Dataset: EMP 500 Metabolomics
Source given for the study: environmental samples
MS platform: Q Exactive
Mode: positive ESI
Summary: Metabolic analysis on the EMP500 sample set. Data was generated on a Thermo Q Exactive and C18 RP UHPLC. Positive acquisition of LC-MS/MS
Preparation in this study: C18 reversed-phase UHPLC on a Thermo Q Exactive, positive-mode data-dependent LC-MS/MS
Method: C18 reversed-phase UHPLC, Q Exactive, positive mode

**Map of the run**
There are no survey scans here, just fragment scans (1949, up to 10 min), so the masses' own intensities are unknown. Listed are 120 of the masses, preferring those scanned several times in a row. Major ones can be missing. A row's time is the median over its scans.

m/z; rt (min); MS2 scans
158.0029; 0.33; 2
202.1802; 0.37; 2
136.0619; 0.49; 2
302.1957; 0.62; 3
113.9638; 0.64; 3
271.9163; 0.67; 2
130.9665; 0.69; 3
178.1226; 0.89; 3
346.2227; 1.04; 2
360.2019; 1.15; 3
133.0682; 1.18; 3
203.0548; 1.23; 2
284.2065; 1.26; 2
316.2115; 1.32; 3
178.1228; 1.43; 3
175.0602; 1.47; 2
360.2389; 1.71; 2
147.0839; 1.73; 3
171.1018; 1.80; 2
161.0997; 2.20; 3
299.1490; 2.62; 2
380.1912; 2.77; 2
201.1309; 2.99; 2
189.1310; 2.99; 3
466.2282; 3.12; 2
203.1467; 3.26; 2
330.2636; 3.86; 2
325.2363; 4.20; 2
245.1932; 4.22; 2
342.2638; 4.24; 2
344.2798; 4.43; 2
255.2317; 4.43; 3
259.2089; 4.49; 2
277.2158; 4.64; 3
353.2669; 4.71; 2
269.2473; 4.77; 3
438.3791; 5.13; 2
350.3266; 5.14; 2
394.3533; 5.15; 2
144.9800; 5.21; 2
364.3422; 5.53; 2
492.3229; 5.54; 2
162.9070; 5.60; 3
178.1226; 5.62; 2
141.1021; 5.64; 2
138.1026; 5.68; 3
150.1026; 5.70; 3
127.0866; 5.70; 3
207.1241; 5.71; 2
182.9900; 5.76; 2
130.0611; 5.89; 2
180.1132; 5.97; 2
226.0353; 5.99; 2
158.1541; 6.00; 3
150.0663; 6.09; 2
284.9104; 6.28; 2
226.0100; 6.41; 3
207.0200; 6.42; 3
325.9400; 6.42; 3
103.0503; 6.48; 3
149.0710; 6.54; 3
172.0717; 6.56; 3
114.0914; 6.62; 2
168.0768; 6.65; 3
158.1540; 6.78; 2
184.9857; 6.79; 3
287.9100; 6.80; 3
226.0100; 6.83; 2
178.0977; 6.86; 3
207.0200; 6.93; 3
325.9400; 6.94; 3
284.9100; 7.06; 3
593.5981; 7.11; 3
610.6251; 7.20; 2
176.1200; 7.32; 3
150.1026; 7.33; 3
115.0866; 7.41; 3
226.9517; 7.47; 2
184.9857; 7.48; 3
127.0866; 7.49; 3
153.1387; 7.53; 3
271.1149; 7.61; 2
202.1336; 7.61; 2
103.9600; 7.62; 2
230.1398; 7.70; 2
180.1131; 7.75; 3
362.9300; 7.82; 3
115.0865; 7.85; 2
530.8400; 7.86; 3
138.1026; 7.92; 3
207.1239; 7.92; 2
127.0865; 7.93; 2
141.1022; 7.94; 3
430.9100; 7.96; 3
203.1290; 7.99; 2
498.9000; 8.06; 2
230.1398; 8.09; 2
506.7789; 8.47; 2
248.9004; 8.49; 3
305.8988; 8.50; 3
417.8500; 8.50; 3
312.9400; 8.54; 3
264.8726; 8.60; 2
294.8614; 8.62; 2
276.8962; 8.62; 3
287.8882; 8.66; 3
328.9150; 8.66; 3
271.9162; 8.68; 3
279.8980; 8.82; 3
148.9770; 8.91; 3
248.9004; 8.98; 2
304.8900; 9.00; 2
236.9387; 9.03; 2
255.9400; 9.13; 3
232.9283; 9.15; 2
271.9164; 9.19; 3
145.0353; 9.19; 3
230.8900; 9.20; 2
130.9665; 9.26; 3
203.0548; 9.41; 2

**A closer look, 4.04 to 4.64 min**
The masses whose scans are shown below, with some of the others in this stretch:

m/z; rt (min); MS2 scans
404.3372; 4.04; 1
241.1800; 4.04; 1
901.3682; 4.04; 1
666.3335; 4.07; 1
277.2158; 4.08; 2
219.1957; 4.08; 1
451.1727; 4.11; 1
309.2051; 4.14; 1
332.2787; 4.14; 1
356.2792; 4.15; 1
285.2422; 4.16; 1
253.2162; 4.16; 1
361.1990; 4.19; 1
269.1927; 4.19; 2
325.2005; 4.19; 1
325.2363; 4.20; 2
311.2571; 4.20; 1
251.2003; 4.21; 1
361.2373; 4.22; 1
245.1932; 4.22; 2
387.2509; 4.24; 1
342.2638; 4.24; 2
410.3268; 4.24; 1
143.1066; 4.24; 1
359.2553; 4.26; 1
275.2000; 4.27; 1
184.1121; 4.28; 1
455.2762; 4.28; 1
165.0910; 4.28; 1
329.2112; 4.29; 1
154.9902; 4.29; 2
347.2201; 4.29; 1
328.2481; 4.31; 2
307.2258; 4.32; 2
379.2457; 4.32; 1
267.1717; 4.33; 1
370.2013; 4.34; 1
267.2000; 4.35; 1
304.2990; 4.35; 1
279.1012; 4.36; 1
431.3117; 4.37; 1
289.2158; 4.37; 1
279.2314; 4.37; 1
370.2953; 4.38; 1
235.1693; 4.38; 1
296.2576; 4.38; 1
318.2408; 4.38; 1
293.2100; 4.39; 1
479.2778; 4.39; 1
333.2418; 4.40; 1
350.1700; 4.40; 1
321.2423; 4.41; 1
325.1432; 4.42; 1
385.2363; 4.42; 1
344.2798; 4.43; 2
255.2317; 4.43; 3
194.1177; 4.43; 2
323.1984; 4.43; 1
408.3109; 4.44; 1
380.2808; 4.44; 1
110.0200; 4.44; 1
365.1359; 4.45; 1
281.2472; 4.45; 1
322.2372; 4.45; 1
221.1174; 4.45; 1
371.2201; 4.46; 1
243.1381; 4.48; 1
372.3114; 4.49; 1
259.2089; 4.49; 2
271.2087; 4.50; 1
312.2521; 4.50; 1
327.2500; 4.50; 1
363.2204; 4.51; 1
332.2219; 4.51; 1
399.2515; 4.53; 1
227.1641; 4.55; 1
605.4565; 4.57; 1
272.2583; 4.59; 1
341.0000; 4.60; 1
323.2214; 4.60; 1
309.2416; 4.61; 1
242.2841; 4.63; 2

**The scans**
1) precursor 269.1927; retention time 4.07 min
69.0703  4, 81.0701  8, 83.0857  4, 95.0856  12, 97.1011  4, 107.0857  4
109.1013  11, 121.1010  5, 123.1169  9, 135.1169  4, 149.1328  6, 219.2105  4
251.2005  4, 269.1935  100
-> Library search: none. Formula candidates: C16H29OS+ 0.35. Fragments with one fitting formula: 149.1328 C11H17+, 135.1169 C10H15+, 123.1169 C9H15+, 121.1010 C9H13+, 109.1013 C8H13+, 107.0857 C8H11+, 97.1011 C7H13+, 95.0856 C7H11+, 83.0857 C6H11+, 81.0701 C6H9+, 69.0703 C5H9+.

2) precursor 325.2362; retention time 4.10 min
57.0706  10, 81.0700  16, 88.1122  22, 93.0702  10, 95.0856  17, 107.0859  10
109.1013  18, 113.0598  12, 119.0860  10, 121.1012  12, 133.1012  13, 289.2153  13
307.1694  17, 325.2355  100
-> Ion formula C19H33O4+; adduct and structure open.
Peaks: 57.0706 = C4H9+; 81.0700 = C6H9+; 93.0702 = C7H9+; 95.0856 = C7H11+; 107.0859 = C8H11+; 109.1013 = C8H13+; 113.0598 = C6H9O2+; 119.0860 = C9H11+; 121.1012 = C9H13+; 133.1012 = C10H13+; 289.2153 = C19H29O2+ (2 H2O lost); 325.2355 = C19H33O4+ precursor

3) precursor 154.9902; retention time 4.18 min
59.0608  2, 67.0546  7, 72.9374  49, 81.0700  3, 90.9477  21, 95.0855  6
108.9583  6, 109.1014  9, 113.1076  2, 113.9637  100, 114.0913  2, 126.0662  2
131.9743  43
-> Likely inorganic or metal-containing ion.

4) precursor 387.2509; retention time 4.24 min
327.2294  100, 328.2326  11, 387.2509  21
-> Ion formula C22H36NaO4+; adduct and structure open. Likely class: Prenol lipids.
Peaks: 327.2294 = C20H32NaO2+ (C2H4O2 lost); 387.2509 = C22H36NaO4+ precursor

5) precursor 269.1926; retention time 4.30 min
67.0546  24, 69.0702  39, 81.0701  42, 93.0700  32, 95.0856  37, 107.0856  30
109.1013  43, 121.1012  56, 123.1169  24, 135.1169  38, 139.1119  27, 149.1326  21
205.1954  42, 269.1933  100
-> Precursor ion composition C16H26FO2+; no structure assigned.
Peaks: 67.0546 = C5H7+; 69.0702 = C5H9+; 81.0701 = C6H9+; 93.0700 = C7H9+; 95.0856 = C7H11+; 107.0856 = C8H11+; 109.1013 = C8H13+; 121.1012 = C9H13+; 123.1169 = C9H15+; 135.1169 = C10H15+; 139.1119 = C9H15O+; 149.1326 = C11H17+; 269.1933 = C16H26FO2+ precursor

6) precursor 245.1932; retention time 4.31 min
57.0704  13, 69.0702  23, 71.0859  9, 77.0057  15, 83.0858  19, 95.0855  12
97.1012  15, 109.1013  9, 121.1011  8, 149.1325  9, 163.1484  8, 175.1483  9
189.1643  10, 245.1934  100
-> Likely formula C14H28OS ([M+H]+, ion C14H29OS+).
Peaks: 57.0704 = C4H9+; 69.0702 = C5H9+; 71.0859 = C5H11+; 77.0057 = C2H5OS+; 83.0858 = C6H11+; 95.0855 = C7H11+; 97.1012 = C7H13+; 109.1013 = C8H13+; 121.1011 = C9H13+; 149.1325 = C11H17+; 163.1484 = C12H19+; 245.1934 = C14H29OS+ precursor

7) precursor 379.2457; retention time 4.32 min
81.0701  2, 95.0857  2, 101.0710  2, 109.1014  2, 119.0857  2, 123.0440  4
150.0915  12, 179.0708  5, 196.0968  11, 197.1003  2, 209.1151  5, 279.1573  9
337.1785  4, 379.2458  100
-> Ion formula C22H35O5+; adduct and structure open. A better scan would help confirm this.

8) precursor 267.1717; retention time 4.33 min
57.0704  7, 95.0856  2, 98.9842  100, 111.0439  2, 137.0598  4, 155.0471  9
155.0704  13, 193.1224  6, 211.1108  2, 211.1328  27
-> Likely Tributyl phosphate, CCCCOP(=O)(OCCCC)OCCCC (C12H27O4P, [M+H]+). Likely class: Organic phosphoric acids and derivatives.
Peaks: 57.0704 = C4H9+; 98.9842 = H4O4P+; 155.0471 = C4H12O4P+
Chance of each structure for C12H27O4P [M+H]+: Tributyl phosphate, CCCCOP(=O)(OCCCC)OCCCC 0.73; Triisobutyl phosphate, CC(C)COP(=O)(OCC(C)C)OCC(C)C 0.06; tritert-butyl phosphate, CC(C)(C)OP(=O)(OC(C)(C)C)OC(C)(C)C 0.03; not listed 0.18

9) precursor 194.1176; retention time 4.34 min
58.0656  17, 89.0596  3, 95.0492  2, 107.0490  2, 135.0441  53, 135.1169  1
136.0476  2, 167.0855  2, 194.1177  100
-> Likely formula C11H16NO2 ([M]+, ion C11H16NO2+).
Peaks: 58.0656 = C3H8N+; 135.0441 = C8H7O2+ (C3H9N lost); 194.1177 = C11H16NO2+ precursor
Chance of each structure for C11H16NO2 [M]+: (4-carboxyphenyl)methyl-trimethylazanium, C[N+](C)(C)Cc1ccc(C(=O)O)cc1 0.57; (3-carboxyphenyl)methyl-trimethylazanium, C[N+](C)(C)Cc1cccc(C(=O)O)c1 0.06; not listed 0.37

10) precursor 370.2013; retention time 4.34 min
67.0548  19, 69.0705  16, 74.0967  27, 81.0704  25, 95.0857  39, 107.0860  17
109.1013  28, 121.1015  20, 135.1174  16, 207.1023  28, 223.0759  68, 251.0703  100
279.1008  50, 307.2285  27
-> Ion formula probably C22H28NO4+. A better scan would help confirm this.
Peaks: 67.0548 = C5H7+; 69.0705 = C5H9+; 81.0704 = C6H9+; 95.0857 = C7H11+; 107.0860 = C8H11+; 109.1013 = C8H13+; 121.1015 = C9H13+; 135.1174 = C10H15+; 207.1023 = C12H15O3+; 223.0759 = C15H11O2+

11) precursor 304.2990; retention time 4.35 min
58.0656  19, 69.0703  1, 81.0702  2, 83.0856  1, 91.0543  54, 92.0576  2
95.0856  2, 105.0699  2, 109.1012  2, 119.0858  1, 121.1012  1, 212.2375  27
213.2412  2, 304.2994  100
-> Tentatively Benzododecinium, CCCCCCCCCCCC[N+](C)(C)Cc1ccccc1 or a related isomer (C21H38N, [M]+). Likely class: Benzene and substituted derivatives.
Peaks: 58.0656 = C3H8N+; 91.0543 = C7H7+; 212.2375 = C14H30N+ (C7H8 lost); 304.2994 = C21H38N+ precursor

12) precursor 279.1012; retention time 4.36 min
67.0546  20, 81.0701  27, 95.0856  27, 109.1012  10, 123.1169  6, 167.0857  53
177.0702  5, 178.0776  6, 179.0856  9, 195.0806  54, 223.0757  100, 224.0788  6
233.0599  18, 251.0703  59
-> Likely formula C18H14O3 ([M+H]+, ion C18H15O3+).
Peaks: 67.0546 = C5H7+; 81.0701 = C6H9+; 167.0857 = C13H11+; 177.0702 = C14H9+; 179.0856 = C14H11+; 195.0806 = C14H11O+ (C4H4O2 lost); 223.0757 = C15H11O2+ (C3H4O lost); 233.0599 = C16H9O2+ (C2H6O lost); 251.0703 = C16H11O3+ (C2H4 lost)
Chance of each structure for C18H14O3 [M+H]+: 2-ethoxy-3-phenylnaphthalene-1,4-dione, CCOC1=C(c2ccccc2)C(=O)c2ccccc2C1=O 0.35; 2-ethoxy-6-phenylnaphthalene-1,4-dione, CCOC1=CC(=O)c2cc(-c3ccccc3)ccc2C1=O 0.05; not listed 0.60

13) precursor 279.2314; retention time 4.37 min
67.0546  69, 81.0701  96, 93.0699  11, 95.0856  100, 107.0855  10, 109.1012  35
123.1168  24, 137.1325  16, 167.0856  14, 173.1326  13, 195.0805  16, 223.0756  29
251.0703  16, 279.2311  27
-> Ion formula C18H31O2+; adduct and structure open. Likely class: Fatty Acyls.
Peaks: 67.0546 = C5H7+; 81.0701 = C6H9+; 93.0699 = C7H9+; 95.0856 = C7H11+; 107.0855 = C8H11+; 109.1012 = C8H13+; 123.1168 = C9H15+; 137.1325 = C10H17+; 279.2311 = C18H31O2+ precursor

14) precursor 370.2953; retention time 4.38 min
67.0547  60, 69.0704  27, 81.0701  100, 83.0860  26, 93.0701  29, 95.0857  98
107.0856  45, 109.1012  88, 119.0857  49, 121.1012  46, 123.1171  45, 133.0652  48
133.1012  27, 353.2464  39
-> Likely formula C21H36O4 ([M+NH4]+, ion C21H40NO4+).
Peaks: 67.0547 = C5H7+; 69.0704 = C5H9+; 81.0701 = C6H9+; 83.0860 = C6H11+; 93.0701 = C7H9+; 95.0857 = C7H11+; 107.0856 = C8H11+; 109.1012 = C8H13+; 119.0857 = C9H11+; 121.1012 = C9H13+; 123.1171 = C9H15+; 133.0652 = C9H9O+; 133.1012 = C10H13+

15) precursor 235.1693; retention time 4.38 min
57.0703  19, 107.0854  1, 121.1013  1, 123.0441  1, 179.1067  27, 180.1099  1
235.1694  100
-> Ion formula C15H23O2+; adduct and structure open.
Peaks: 57.0703 = C4H9+; 123.0441 = C7H7O2+; 179.1067 = C11H15O2+ (C4H8 lost); 235.1694 = C15H23O2+ precursor

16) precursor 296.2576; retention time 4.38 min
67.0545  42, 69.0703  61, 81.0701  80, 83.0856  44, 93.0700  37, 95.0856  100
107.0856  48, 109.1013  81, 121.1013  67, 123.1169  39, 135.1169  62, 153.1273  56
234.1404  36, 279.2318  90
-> Ion formula C18H34NO2+; adduct and structure open.
Peaks: 67.0545 = C5H7+; 69.0703 = C5H9+; 81.0701 = C6H9+; 83.0856 = C6H11+; 93.0700 = C7H9+; 95.0856 = C7H11+; 107.0856 = C8H11+; 109.1013 = C8H13+; 121.1013 = C9H13+; 123.1169 = C9H15+; 135.1169 = C10H15+; 153.1273 = C10H17O+; 279.2318 = C18H31O2+ (NH3 lost)

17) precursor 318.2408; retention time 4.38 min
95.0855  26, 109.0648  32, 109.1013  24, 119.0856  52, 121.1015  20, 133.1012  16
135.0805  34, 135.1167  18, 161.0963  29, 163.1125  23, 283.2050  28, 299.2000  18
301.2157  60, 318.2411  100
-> Ion formula C18H33NNaO2+; adduct and structure open. Another ion of the same compound would help confirm this.
Peaks: 95.0855 = C7H11+; 109.0648 = C7H9O+; 109.1013 = C8H13+; 119.0856 = C9H11+; 121.1015 = C9H13+; 133.1012 = C10H13+; 135.0805 = C9H11O+; 135.1167 = C10H15+; 161.0963 = C11H13O+; 163.1125 = C11H15O+; 301.2157 = C18H30NaO2+ (NH3 lost); 318.2411 = C18H33NNaO2+ precursor

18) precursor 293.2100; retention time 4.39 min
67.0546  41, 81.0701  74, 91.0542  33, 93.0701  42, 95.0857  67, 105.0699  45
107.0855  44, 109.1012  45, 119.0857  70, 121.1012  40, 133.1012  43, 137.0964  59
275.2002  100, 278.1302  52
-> Ion formula probably C16H30NaO3+. Another ion of the same compound would help confirm this.
Peaks: 67.0546 = C5H7+; 81.0701 = C6H9+; 91.0542 = C7H7+; 93.0701 = C7H9+; 95.0857 = C7H11+; 105.0699 = C8H9+; 107.0855 = C8H11+; 109.1012 = C8H13+; 119.0857 = C9H11+; 121.1012 = C9H13+; 133.1012 = C10H13+; 137.0964 = C9H13O+

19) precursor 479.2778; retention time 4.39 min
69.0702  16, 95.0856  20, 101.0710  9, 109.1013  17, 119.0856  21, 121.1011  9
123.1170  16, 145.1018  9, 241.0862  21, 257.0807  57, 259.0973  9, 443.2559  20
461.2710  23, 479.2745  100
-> Ion formula probably C28H40NaO5+. Another ion of the same compound would help confirm this.
Peaks: 69.0702 = C5H9+; 95.0856 = C7H11+; 109.1013 = C8H13+; 119.0856 = C9H11+; 121.1011 = C9H13+; 123.1170 = C9H15+; 145.1018 = C11H13+; 241.0862 = C15H13O3+; 257.0807 = C15H13O4+; 259.0973 = C15H15O4+; 479.2745 = C28H40NaO5+ precursor

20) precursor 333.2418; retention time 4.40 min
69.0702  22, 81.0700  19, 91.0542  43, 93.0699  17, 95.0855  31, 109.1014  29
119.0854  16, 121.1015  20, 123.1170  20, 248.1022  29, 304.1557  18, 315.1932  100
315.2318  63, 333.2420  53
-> Ion formula C21H33O3+; adduct and structure open.
Peaks: 69.0702 = C5H9+; 81.0700 = C6H9+; 91.0542 = C7H7+; 93.0699 = C7H9+; 95.0855 = C7H11+; 109.1014 = C8H13+; 119.0854 = C9H11+; 121.1015 = C9H13+; 123.1170 = C9H15+; 315.2318 = C21H31O2+ (H2O lost); 333.2420 = C21H33O3+ precursor
Chance of each structure for C21H32O3 [M+H]+: 17alpha-hydroxypregnenolone, CC(=O)C1(O)CCC2C3CC=C4CC(O)CCC4(C)C3CCC21C 0.10; Alfaxalone, CC(=O)C1CCC2C3CCC4CC(O)CCC4(C)C3C(=O)CC12C 0.09; oxymetholone, CC12CC(=CO)C(=O)CC1CCC1C2CCC2(C)C1CCC2(C)O 0.09; not listed 0.72

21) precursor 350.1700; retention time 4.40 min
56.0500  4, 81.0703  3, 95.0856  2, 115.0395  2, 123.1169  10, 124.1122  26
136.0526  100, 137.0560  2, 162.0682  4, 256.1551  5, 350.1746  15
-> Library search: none. Formula candidates: C17H24N3O5+ 0.46; C13H30NNaO6P+ 0.16. Fragments with one fitting formula: 124.1122 C8H14N+, 123.1169 C9H15+.

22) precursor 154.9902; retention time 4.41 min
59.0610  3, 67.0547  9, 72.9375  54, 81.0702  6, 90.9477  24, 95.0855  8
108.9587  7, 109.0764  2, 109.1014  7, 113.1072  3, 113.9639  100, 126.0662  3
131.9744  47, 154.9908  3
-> Likely inorganic or metal-containing ion.

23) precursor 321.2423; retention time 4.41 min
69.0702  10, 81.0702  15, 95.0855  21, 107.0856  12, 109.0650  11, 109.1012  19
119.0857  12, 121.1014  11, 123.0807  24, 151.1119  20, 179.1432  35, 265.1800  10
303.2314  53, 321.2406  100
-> Ion formula C20H33O3+; adduct and structure open.
Peaks: 69.0702 = C5H9+; 81.0702 = C6H9+; 95.0855 = C7H11+; 107.0856 = C8H11+; 109.0650 = C7H9O+; 109.1012 = C8H13+; 119.0857 = C9H11+; 121.1014 = C9H13+; 123.0807 = C8H11O+; 151.1119 = C10H15O+; 179.1432 = C12H19O+; 265.1800 = C16H25O3+ (C4H8 lost); 303.2314 = C20H31O2+ (H2O lost); 321.2406 = C20H33O3+ precursor

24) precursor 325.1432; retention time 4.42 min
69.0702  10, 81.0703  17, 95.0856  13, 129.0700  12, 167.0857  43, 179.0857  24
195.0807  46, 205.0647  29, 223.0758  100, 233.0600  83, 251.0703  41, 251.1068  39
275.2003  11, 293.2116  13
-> Likely formula C20H20O4 ([M+H]+, ion C20H21O4+).
Peaks: 69.0702 = C5H9+; 81.0703 = C6H9+; 95.0856 = C7H11+; 129.0700 = C10H9+; 167.0857 = C13H11+; 179.0857 = C14H11+; 195.0807 = C14H11O+; 205.0647 = C15H9O+; 223.0758 = C15H11O2+; 251.0703 = C16H11O3+ (C4H10O lost); 251.1068 = C17H15O2+ (C3H6O2 lost)

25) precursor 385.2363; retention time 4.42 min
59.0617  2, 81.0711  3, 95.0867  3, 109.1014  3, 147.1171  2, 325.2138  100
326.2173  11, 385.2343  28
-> Ion formula probably C22H34NaO4+.
Peaks: 325.2138 = C20H30NaO2+ (C2H4O2 lost); 385.2343 = C22H34NaO4+ precursor

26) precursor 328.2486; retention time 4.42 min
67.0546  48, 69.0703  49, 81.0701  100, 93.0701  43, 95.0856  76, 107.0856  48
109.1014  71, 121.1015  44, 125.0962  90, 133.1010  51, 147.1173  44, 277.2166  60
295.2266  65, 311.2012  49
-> Ion formula C18H34NO4+; adduct and structure open. Likely class: Fatty Acyls.
Peaks: 67.0546 = C5H7+; 69.0703 = C5H9+; 81.0701 = C6H9+; 93.0701 = C7H9+; 95.0856 = C7H11+; 107.0856 = C8H11+; 109.1014 = C8H13+; 121.1015 = C9H13+; 125.0962 = C8H13O+; 133.1010 = C10H13+; 147.1173 = C11H15+

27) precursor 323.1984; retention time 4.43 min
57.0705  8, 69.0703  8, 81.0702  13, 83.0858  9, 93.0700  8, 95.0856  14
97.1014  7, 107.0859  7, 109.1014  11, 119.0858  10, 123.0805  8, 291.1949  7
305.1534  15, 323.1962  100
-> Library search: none. No formula scored well. Fragments with one fitting formula: 119.0858 C9H11+, 109.1014 C8H13+, 107.0859 C8H11+, 97.1014 C7H13+, 95.0856 C7H11+, 93.0700 C7H9+, 83.0858 C6H11+, 81.0702 C6H9+, 69.0703 C5H9+, 57.0705 C4H9+.

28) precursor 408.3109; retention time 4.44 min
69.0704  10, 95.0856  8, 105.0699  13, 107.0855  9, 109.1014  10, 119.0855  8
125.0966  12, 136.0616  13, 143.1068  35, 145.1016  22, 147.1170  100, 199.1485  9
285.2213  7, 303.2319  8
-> Likely formula C24H38O4 ([M+NH4]+, ion C24H42NO4+).
Peaks: 69.0704 = C5H9+; 95.0856 = C7H11+; 105.0699 = C8H9+; 107.0855 = C8H11+; 109.1014 = C8H13+; 119.0855 = C9H11+; 125.0966 = C8H13O+; 143.1068 = C8H15O2+; 145.1016 = C11H13+; 147.1170 = C11H15+; 199.1485 = C15H19+; 303.2319 = C20H31O2+

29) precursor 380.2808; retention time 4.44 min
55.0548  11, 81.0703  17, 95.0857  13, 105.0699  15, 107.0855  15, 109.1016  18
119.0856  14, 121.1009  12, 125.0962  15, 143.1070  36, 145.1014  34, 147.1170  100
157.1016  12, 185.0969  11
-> Ion formula probably C22H38NO4+.
Peaks: 55.0548 = C4H7+; 81.0703 = C6H9+; 95.0857 = C7H11+; 105.0699 = C8H9+; 107.0855 = C8H11+; 109.1016 = C8H13+; 119.0856 = C9H11+; 121.1009 = C9H13+; 125.0962 = C8H13O+; 143.1070 = C8H15O2+; 145.1014 = C11H13+; 147.1170 = C11H15+; 157.1016 = C12H13+; 185.0969 = C13H13O+

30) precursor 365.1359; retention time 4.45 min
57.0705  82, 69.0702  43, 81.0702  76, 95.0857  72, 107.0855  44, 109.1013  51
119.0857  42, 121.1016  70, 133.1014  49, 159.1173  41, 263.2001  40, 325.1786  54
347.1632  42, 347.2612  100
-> Ion formula probably C20H22NaO5+.
Peaks: 57.0705 = C4H9+; 69.0702 = C5H9+; 81.0702 = C6H9+; 95.0857 = C7H11+; 107.0855 = C8H11+; 109.1013 = C8H13+; 119.0857 = C9H11+; 121.1016 = C9H13+; 133.1014 = C10H13+; 159.1173 = C12H15+

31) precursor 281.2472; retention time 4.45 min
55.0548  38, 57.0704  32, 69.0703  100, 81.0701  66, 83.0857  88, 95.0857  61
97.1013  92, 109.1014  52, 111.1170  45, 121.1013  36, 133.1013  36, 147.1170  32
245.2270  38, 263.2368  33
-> Ion formula C18H33O2+; adduct and structure open. Likely class: Fatty Acyls.
Peaks: 55.0548 = C4H7+; 57.0704 = C4H9+; 69.0703 = C5H9+; 81.0701 = C6H9+; 83.0857 = C6H11+; 95.0857 = C7H11+; 97.1013 = C7H13+; 109.1014 = C8H13+; 111.1170 = C8H15+; 121.1013 = C9H13+; 133.1013 = C10H13+; 147.1170 = C11H15+; 245.2270 = C18H29+ (2 H2O lost); 263.2368 = C18H31O+ (H2O lost)

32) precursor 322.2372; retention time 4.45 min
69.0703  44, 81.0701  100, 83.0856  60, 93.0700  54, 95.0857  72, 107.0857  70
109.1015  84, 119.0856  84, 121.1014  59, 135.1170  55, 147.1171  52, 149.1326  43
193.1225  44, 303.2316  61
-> Ion formula C19H32NO3+; adduct and structure open.
Peaks: 69.0703 = C5H9+; 81.0701 = C6H9+; 83.0856 = C6H11+; 93.0700 = C7H9+; 95.0857 = C7H11+; 107.0857 = C8H11+; 109.1015 = C8H13+; 119.0856 = C9H11+; 121.1014 = C9H13+; 135.1170 = C10H15+; 147.1171 = C11H15+; 149.1326 = C11H17+; 193.1225 = C12H17O2+

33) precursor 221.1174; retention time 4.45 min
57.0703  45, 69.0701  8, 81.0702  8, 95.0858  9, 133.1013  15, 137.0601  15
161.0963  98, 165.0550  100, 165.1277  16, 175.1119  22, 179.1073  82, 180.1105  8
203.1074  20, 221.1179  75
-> Ion formula C13H17O3+; adduct and structure open.
Peaks: 57.0703 = C4H9+; 69.0701 = C5H9+; 81.0702 = C6H9+; 95.0858 = C7H11+; 133.1013 = C10H13+ (C3H4O3 lost); 137.0601 = C8H9O2+ (C5H8O lost); 161.0963 = C11H13O+ (C2H4O2 lost); 165.0550 = C9H9O3+ (C4H8 lost); 165.1277 = C11H17O+ (C2O2 lost); 175.1119 = C12H15O+ (CH2O2 lost); 179.1073 = C11H15O2+ (C2H2O lost); 203.1074 = C13H15O2+ (H2O lost); 221.1179 = C13H17O3+ precursor

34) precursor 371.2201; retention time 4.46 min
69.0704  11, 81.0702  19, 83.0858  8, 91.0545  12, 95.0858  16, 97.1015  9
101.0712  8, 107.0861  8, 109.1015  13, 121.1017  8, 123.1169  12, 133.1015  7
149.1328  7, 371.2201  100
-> Ion formula probably C23H31O4+. A better scan would help confirm this.
Peaks: 69.0704 = C5H9+; 81.0702 = C6H9+; 83.0858 = C6H11+; 91.0545 = C7H7+; 95.0858 = C7H11+; 97.1015 = C7H13+; 107.0861 = C8H11+; 109.1015 = C8H13+; 121.1017 = C9H13+; 123.1169 = C9H15+; 133.1015 = C10H13+; 149.1328 = C11H17+; 371.2201 = C23H31O4+ precursor

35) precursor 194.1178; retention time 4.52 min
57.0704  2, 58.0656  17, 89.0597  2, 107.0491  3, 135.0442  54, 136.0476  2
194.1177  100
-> Likely formula C11H16NO2 ([M]+, ion C11H16NO2+).
Peaks: 58.0656 = C3H8N+; 107.0491 = C7H7O+ (C4H9NO lost); 135.0442 = C8H7O2+ (C3H9N lost); 194.1177 = C11H16NO2+ precursor
Chance of each structure for C11H16NO2 [M]+: (4-carboxyphenyl)methyl-trimethylazanium, C[N+](C)(C)Cc1ccc(C(=O)O)cc1 0.57; (3-carboxyphenyl)methyl-trimethylazanium, C[N+](C)(C)Cc1cccc(C(=O)O)c1 0.06; not listed 0.37

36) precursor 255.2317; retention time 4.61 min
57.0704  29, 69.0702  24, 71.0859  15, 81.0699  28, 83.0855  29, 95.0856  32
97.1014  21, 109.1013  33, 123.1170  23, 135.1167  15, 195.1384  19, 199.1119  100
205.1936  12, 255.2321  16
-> Likely formula C16H30O2 ([M+H]+, ion C16H31O2+).
Peaks: 57.0704 = C4H9+; 69.0702 = C5H9+; 71.0859 = C5H11+; 81.0699 = C6H9+; 83.0855 = C6H11+; 95.0856 = C7H11+; 97.1014 = C7H13+; 109.1013 = C8H13+; 123.1170 = C9H15+; 135.1167 = C10H15+; 255.2321 = C16H31O2+ precursor

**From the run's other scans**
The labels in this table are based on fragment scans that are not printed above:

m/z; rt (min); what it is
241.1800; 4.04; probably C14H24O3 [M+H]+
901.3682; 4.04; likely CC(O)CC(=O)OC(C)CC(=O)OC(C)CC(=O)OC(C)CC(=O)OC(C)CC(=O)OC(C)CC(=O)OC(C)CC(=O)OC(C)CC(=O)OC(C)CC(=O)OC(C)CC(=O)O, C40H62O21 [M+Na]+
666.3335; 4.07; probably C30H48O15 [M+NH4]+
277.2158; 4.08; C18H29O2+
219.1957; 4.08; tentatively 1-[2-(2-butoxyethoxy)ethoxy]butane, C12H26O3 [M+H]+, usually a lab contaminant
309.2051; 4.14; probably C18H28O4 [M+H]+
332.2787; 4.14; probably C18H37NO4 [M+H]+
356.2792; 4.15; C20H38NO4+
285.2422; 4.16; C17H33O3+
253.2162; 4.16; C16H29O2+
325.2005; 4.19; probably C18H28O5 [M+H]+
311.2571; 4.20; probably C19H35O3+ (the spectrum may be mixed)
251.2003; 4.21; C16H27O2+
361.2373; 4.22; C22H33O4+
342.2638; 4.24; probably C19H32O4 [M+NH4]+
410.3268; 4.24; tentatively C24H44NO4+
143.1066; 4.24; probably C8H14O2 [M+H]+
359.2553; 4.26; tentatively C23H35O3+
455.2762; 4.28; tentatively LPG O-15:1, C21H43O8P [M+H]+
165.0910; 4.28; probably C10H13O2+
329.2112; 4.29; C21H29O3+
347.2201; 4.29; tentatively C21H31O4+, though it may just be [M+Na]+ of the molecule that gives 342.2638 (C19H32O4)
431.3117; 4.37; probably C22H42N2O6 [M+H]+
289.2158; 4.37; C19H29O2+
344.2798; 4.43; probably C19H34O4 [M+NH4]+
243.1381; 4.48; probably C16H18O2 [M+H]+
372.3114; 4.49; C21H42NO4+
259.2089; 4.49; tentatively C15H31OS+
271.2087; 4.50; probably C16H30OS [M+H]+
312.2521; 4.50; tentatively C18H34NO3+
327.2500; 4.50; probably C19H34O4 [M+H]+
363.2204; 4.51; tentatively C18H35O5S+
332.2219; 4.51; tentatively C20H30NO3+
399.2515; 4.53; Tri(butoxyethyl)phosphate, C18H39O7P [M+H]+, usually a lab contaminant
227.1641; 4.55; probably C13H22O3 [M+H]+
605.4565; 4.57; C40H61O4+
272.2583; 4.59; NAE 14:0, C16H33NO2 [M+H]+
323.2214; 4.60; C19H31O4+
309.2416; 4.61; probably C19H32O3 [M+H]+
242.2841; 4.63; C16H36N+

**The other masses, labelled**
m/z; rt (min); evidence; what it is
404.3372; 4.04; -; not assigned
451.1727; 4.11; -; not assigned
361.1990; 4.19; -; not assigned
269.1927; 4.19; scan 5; C16H26FO2+
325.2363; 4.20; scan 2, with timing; probably [M+H]+ of the molecule that gives 342.2638 (C19H32O4)
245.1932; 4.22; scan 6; probably C14H28OS [M+H]+
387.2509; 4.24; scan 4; C22H36NaO4+
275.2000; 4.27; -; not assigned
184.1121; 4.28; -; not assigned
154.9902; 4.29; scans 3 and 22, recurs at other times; probably an inorganic or metal-containing ion (perhaps background, or a peak's tail)
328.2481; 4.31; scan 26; C18H34NO4+
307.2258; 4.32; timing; probably [M+H-H2O]+ of the molecule that gives 342.2638 (C19H32O4)
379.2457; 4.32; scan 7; probably C22H35O5+
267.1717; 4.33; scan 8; likely Tributyl phosphate, C12H27O4P [M+H]+, usually a lab contaminant
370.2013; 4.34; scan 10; tentatively C22H28NO4+
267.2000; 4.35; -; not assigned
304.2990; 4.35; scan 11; tentatively Benzododecinium or an isomer, C21H38N [M]+, usually a lab contaminant
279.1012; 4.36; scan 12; probably C18H14O3 [M+H]+
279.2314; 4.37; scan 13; C18H31O2+
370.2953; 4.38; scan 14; probably C21H36O4 [M+NH4]+
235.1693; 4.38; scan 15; C15H23O2+
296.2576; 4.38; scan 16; C18H34NO2+
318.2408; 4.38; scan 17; probably C18H33NNaO2+
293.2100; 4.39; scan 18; tentatively C16H30NaO3+
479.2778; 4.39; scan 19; tentatively C28H40NaO5+
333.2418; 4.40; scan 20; C21H33O3+
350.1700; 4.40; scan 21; not assigned
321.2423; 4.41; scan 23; C20H33O3+
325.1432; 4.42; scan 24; probably C20H20O4 [M+H]+
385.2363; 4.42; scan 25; tentatively C22H34NaO4+
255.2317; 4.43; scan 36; probably C16H30O2 [M+H]+
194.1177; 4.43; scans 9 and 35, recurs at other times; probably C11H16NO2 [M]+ (perhaps background, or a peak's tail)
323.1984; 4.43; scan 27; not assigned
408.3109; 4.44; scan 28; probably C24H38O4 [M+NH4]+
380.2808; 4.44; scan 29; tentatively C22H38NO4+
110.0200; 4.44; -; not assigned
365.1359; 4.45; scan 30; tentatively C20H22NaO5+
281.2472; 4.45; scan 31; C18H33O2+
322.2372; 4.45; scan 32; C19H32NO3+
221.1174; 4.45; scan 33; C13H17O3+
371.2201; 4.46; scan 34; tentatively C23H31O4+
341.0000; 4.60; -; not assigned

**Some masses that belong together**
- At 4.24 min, 3 masses probably come from one molecule, C19H32O4: 342.2638 [M+NH4]+, 325.2363 [M+H]+ and 307.2258 [M+H-H2O]+.